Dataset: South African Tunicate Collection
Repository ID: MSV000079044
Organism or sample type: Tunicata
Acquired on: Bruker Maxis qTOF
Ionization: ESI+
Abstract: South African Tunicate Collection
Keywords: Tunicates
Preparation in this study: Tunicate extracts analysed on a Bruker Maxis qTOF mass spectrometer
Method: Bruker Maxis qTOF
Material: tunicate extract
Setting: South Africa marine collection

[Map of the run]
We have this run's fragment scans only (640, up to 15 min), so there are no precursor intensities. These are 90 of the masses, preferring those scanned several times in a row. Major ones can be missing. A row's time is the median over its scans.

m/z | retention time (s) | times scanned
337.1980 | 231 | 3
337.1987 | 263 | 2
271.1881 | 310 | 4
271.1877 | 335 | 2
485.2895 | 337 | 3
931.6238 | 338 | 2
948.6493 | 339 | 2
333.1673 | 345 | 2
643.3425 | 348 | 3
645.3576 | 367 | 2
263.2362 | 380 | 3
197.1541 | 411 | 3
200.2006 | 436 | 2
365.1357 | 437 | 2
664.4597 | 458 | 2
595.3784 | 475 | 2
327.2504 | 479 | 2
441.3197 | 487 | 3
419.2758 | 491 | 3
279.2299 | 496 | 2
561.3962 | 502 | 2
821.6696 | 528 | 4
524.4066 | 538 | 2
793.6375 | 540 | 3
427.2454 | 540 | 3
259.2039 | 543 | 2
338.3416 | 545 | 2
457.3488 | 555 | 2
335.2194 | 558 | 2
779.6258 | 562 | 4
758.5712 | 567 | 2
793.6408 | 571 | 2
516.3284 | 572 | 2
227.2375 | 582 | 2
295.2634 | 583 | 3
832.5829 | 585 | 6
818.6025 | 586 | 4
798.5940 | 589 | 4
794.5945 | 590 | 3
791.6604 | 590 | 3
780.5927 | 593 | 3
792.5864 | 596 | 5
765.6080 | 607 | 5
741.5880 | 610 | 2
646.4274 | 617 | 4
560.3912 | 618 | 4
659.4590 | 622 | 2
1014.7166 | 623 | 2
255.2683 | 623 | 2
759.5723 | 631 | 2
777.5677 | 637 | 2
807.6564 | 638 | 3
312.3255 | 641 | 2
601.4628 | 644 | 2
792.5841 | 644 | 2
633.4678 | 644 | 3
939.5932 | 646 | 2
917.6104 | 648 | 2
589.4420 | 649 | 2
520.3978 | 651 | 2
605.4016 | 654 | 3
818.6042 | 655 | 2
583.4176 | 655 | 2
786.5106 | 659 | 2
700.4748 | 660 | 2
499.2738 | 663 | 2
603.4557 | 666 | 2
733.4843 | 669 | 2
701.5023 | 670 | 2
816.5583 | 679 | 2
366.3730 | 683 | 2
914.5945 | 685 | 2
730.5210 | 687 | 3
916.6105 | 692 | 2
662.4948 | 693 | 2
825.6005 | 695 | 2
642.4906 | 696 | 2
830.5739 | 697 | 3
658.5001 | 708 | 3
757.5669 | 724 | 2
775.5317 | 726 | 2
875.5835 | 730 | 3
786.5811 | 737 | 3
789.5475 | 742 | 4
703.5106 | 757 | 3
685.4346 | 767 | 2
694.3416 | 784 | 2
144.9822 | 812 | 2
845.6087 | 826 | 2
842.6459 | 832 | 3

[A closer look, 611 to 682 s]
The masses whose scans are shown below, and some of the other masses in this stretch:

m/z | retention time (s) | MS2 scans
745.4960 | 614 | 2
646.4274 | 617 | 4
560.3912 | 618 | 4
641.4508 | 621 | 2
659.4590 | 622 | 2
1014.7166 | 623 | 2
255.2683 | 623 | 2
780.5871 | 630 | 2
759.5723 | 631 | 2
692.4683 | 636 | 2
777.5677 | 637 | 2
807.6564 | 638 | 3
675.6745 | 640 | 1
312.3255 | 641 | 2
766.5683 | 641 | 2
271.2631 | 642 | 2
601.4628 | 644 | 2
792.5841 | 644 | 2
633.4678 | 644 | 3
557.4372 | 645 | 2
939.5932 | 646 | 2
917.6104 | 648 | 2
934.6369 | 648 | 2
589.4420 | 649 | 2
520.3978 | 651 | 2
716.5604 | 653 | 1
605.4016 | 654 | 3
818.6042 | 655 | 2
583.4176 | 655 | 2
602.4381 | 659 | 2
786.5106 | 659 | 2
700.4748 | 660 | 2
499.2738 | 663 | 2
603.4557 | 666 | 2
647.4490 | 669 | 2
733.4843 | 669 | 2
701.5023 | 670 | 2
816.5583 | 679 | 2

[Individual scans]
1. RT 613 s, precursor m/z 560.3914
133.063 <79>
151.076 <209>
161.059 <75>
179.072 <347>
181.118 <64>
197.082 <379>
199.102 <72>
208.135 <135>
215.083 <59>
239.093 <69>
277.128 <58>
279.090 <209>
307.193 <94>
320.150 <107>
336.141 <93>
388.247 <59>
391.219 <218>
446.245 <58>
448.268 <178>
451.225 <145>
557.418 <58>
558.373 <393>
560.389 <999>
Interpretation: Ion formula probably C31H55NNaO6+.
Fragment ions:
- 560.389 C31H55NNaO6+ (precursor)
- 448.268 C23H39NNaO6+
- 388.247 C21H35NNaO4+
- 336.141 C15H23NNaO6+
- 320.150 C15H23NNaO5+
- 307.193 C18H27O4+
- 239.093 C12H15O5+
- 208.135 C12H18NO2+
- 197.082 C10H13O4+
- 179.072 C10H11O3+
- 161.059 C8H10NaO2+
- 151.076 C9H11O2+
- 133.063 C7H10NaO+

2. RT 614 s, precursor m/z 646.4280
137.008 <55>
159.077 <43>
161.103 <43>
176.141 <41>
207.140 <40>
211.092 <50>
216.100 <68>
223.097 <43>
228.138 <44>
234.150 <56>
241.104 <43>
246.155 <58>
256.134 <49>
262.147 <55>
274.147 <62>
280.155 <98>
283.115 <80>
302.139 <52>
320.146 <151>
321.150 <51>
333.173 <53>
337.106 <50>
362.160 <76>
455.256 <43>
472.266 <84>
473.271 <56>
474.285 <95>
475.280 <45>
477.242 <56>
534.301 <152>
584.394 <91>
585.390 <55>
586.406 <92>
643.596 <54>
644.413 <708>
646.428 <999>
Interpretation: Ion formula probably C35H61NNaO8+. A better scan would help confirm this.
Fragment ions:
- 646.428 C35H61NNaO8+ (precursor)
- 586.406 C33H57NNaO6+ (C2H4O2 lost)
- 534.301 C27H45NNaO8+
- 474.285 C25H41NNaO6+
- 472.266 C25H39NNaO6+
- 362.160 C17H25NNaO6+
- 280.155 C15H22NO4+
- 256.134 C16H18NO2+
- 241.104 C10H18NaO5+
- 234.150 C14H20NO2+
- 228.138 C15H18NO+
- 223.097 C12H15O4+
- 216.100 C11H15NNaO2+
- 207.140 C13H19O2+
- 176.141 C10H19NNa+
- 159.077 C9H12NaO+
- 137.008 C3H5O6+

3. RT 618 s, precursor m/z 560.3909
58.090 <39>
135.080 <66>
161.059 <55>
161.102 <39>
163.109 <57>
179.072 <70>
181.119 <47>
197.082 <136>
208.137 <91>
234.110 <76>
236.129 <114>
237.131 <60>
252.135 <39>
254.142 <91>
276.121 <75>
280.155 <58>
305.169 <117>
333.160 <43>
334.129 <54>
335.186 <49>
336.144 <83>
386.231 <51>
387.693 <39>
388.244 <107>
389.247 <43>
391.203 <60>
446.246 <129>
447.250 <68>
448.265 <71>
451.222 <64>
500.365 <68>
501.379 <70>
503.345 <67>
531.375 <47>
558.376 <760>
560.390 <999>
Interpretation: Ion formula probably C31H55NNaO6+. A better scan would help confirm this.

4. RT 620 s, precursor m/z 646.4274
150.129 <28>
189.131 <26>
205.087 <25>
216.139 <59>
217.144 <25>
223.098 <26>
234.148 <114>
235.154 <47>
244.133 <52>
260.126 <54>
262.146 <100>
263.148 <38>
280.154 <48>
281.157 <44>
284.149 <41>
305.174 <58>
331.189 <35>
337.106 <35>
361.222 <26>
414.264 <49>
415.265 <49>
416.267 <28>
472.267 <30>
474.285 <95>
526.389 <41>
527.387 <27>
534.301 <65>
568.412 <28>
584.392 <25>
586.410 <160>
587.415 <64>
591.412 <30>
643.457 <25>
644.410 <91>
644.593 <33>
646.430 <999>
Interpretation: Ion formula probably C35H61NNaO8+. A better scan would help confirm this.
Fragment ions:
- 646.430 C35H61NNaO8+ (precursor)
- 534.301 C27H45NNaO8+
- 474.285 C25H41NNaO6+
- 472.267 C25H39NNaO6+
- 416.267 C21H38NO7+
- 415.265 C20H40NaO7+
- 414.264 C23H37NNaO4+
- 262.146 C15H20NO3+
- 260.126 C13H19NNaO3+
- 244.133 C15H18NO2+
- 223.098 C12H15O4+
- 216.139 C14H18NO+
- 205.087 C12H13O3+
- 150.129 C10H16N+

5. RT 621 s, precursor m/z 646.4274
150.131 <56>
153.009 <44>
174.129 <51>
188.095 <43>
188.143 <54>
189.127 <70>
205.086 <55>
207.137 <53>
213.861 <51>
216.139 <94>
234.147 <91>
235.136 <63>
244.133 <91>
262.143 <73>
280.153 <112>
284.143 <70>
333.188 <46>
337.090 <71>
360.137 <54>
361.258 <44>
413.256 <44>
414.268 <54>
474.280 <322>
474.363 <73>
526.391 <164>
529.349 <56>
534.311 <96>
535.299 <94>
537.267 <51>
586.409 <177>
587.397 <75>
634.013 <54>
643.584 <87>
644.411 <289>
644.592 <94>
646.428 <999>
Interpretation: C35H61NNaO8+; most likely C35H61NO8 as [M+Na]+. No structure assigned. A better scan would help confirm this.
Fragment ions:
- 646.428 C35H61NNaO8+ (precursor)
- 586.409 C33H57NNaO6+ (C2H4O2 lost)
- 529.349 C30H50NaO6+
- 474.363 C29H48NO4+
- 413.256 C22H37O7+
- 361.258 C19H37O6+
- 234.147 C12H21NNaO2+
- 216.139 C14H18NO+
- 205.086 C12H13O3+
- 188.143 C13H18N+
- 174.129 C12H16N+

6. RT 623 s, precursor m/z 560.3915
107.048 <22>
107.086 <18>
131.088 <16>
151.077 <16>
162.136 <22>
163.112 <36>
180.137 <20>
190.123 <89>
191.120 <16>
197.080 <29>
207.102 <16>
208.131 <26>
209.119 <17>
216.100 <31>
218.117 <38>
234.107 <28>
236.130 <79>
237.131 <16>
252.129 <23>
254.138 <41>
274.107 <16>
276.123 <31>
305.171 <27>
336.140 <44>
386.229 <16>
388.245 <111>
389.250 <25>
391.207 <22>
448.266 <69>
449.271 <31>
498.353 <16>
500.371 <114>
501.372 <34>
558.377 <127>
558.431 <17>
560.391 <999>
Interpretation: C31H55NNaO6+; most likely C31H55NO6 as [M+Na]+. No structure assigned.
Fragment ions:
- 560.391 C31H55NNaO6+ (precursor)
- 500.371 C29H51NNaO4+ (C2H4O2 lost)
- 498.353 C29H49NNaO4+ (C2H6O2 lost)
- 448.266 C23H39NNaO6+
- 391.207 C20H32NaO6+
- 388.245 C21H35NNaO4+
- 386.229 C21H33NNaO4+
- 336.140 C15H23NNaO6+
- 305.171 C16H26NaO4+
- 236.130 C13H18NO3+
- 216.100 C11H15NNaO2+
- 209.119 C12H17O3+
- 208.131 C10H19NNaO2+
- 207.102 C12H15O3+
- 190.123 C12H16NO+
- 163.112 C11H15O+
- 151.077 C9H11O2+
- 107.086 C8H11+
- 107.048 C5H8NaO+

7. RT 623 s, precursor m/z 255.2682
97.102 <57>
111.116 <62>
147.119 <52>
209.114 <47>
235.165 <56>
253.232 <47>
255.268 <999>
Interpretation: Ion formula probably C17H35O+.

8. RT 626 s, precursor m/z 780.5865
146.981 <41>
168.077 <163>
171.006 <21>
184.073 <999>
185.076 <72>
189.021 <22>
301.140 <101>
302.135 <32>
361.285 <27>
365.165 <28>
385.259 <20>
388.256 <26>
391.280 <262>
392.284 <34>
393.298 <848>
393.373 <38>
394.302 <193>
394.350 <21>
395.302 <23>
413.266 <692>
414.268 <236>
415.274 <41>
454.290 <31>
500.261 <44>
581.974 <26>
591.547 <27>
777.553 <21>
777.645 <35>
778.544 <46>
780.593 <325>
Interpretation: Ion formula probably C45H83NO7P+.
Fragment ions:
- 780.593 C45H83NO7P+ (precursor)
- 413.266 C19H42O7P+
- 393.298 C24H41O4+
- 301.140 C11H26O7P+
- 184.073 C5H15NO4P+

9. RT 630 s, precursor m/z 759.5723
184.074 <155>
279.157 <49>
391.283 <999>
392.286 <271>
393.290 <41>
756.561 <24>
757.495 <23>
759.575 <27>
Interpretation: Ion formula probably C44H80NaO8+.
Fragment ions:
- 759.575 C44H80NaO8+ (precursor)
- 279.157 C14H24NaO4+

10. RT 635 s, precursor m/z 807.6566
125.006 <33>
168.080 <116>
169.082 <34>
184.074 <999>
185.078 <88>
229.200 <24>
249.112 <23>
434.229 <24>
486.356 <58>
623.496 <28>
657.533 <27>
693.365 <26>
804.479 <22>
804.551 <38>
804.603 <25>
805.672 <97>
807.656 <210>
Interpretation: The ion is C44H92N2O8P+.
Fragment ions:
- 807.656 C44H92N2O8P+ (precursor)
- 486.356 C23H53NO7P+
- 184.074 C5H15NO4P+

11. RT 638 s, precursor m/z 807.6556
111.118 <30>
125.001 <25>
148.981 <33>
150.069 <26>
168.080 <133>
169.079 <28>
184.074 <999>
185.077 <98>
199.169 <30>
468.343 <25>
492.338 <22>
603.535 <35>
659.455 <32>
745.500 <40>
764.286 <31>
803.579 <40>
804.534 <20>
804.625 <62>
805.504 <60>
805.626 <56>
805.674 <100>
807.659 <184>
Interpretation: Ion formula probably C44H92N2O8P+.
Fragment ions:
- 807.659 C44H92N2O8P+ (precursor)
- 184.074 C5H15NO4P+

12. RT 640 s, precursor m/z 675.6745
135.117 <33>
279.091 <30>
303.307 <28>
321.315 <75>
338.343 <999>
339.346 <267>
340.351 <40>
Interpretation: The ion is C44H87N2O2+.
Fragment ions:
- 338.343 C22H44NO+
- 321.315 C22H41O+

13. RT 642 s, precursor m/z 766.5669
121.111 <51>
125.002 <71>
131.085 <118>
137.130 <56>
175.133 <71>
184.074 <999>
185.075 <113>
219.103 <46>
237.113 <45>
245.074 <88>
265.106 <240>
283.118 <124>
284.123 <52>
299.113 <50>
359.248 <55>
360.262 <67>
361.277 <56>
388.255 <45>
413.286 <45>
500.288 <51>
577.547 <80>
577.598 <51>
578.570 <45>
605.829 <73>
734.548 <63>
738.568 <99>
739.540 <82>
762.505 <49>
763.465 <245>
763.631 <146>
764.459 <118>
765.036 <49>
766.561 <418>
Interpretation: Ion formula probably C44H81NO7P+. A better scan would help confirm this.
Fragment ions:
- 734.548 C43H77NO6P+ (CH4O lost)
- 578.570 C41H72N+
- 237.113 C13H17O4+
- 219.103 C13H15O3+
- 184.074 C5H15NO4P+
- 175.133 C9H19O3+
- 131.085 C10H11+

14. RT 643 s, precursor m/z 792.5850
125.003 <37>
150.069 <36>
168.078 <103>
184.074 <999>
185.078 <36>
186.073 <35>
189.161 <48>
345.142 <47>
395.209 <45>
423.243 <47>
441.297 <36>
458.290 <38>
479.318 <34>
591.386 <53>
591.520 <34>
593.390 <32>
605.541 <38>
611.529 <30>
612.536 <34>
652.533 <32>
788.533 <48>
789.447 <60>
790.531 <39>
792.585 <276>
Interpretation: [M+H]+ of PC O-38:6, C46H82NO7P (rule-based lipid annotation).
Fragment ions:
- 792.585 C46H83NO7P+ (precursor)
- 591.386 C34H56O6P+
- 184.074 C5H15NO4P+
- 168.078 C5H15NO3P+

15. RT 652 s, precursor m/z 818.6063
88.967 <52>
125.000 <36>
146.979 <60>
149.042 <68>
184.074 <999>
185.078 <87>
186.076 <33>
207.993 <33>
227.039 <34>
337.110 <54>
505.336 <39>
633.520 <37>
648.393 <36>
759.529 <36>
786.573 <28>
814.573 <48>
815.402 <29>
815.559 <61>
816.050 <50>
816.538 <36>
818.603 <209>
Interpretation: [M+H]+ of PC O-40:7, C48H84NO7P.
Fragment ions:
- 818.603 C48H85NO7P+ (precursor)
- 184.074 C5H15NO4P+

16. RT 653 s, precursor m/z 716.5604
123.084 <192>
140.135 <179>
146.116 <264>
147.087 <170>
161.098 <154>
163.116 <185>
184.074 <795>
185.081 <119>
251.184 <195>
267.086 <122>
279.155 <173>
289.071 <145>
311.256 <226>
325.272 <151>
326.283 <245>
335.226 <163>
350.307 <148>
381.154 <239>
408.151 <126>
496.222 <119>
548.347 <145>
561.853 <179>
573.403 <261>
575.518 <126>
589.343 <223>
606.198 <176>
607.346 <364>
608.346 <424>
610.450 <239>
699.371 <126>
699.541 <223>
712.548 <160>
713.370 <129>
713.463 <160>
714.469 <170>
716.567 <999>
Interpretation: Level 3: PC O-32:2 | C40H78NO7P | [M+H]+.
Fragment ions:
- 716.567 C40H79NO7P+ (precursor)
- 575.518 C34H72O4P+
- 350.307 C22H40NO2+
- 326.283 C23H36N+
- 325.272 C20H37O3+
- 311.256 C19H35O3+
- 185.081 C9H13O4+
- 184.074 C5H15NO4P+
- 161.098 C11H13O+

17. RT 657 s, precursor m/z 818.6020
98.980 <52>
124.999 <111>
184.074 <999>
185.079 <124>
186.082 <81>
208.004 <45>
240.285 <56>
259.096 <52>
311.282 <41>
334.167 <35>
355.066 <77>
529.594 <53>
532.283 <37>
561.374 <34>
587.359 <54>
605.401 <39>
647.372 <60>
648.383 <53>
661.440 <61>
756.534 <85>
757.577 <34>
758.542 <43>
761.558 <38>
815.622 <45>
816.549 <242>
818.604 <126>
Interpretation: ether phosphatidylcholine; PC O-40:7; C48H84NO7P; [M+H]+.
Fragment ions:
- 818.604 C48H85NO7P+ (precursor)
- 756.534 C45H75NO6P+
- 184.074 C5H15NO4P+

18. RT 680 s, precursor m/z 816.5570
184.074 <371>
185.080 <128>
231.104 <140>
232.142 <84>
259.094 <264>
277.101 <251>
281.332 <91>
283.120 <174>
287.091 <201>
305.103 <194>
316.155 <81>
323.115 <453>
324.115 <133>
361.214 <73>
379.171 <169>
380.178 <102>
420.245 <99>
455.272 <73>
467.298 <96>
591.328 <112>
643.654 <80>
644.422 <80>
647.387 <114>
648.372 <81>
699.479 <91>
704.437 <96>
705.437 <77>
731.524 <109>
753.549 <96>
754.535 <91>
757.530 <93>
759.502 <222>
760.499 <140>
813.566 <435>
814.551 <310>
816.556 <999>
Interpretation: Precursor ion composition C47H79NO8P+; no structure assigned.
Fragment ions:
- 760.499 C43H71NO8P+ (C4H8 lost)
- 759.502 C44H72O8P+ (C3H7N lost)
- 648.372 C35H55NO8P+
- 455.272 C28H40O3P+
- 379.171 C27H23O2+
- 259.094 C8H20O7P+
- 231.104 C14H15O3+
- 184.074 C5H15NO4P+

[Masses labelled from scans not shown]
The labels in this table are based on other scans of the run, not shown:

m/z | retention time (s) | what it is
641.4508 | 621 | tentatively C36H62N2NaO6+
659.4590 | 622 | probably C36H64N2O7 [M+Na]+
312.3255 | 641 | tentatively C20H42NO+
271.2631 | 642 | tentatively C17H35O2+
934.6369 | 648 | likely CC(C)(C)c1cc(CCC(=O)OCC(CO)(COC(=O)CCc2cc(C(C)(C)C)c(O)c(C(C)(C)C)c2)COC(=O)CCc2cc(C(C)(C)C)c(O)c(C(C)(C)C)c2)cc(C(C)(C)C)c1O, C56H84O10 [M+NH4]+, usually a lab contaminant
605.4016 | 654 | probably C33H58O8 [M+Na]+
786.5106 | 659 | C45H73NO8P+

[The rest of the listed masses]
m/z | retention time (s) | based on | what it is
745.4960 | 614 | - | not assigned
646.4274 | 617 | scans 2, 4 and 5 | probably C35H61NO8 [M+Na]+
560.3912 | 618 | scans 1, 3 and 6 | probably C31H55NO6 [M+Na]+
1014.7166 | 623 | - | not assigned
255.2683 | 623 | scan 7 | tentatively C17H35O+
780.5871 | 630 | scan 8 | tentatively C45H83NO7P+
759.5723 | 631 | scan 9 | tentatively C44H80NaO8+
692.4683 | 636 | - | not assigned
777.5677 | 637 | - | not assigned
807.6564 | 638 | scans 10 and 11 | C44H92N2O8P+
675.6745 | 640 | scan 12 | C44H87N2O2+
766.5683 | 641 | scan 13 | tentatively C44H81NO7P+
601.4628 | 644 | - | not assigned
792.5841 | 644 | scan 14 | PC O-38:6, C46H82NO7P [M+H]+
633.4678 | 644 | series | likely a PEG-type polymer or detergent, in a series 44.026 Da apart in neutral mass
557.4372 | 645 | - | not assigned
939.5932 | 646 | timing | probably [M+Na]+ of the molecule that gives 934.6369 (C56H84O10), usually a lab contaminant
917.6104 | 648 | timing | probably [M+H]+ of the molecule that gives 934.6369 (C56H84O10), usually a lab contaminant
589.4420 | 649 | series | likely a PEG-type polymer or detergent, in a series 44.026 Da apart in neutral mass
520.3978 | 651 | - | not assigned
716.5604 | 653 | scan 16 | PC O-32:2, C40H78NO7P [M+H]+
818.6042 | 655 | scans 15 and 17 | PC O-40:7, C48H84NO7P [M+H]+
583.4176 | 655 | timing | probably [M+H]+ of the molecule that gives 605.4016 (C33H58O8)
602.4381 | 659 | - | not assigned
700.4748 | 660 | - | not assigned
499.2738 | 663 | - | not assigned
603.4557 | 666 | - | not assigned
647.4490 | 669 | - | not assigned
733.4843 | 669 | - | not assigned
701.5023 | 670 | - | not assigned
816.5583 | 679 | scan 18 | C47H79NO8P+

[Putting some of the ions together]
- At 648 s, 3 masses probably come from one molecule, likely CC(C)(C)c1cc(CCC(=O)OCC(CO)(COC(=O)CCc2cc(C(C)(C)C)c(O)c(C(C)(C)C)c2)COC(=O)CCc2cc(C(C)(C)C)c(O)c(C(C)(C)C)c2)cc(C(C)(C)C)c1O (C56H84O10), usually a lab contaminant: 934.6369 [M+NH4]+, 917.6104 [M+H]+ and 939.5932 [M+Na]+.
- At 654 s, 2 masses probably come from one molecule, C33H58O8: 605.4016 [M+Na]+ and 583.4176 [M+H]+.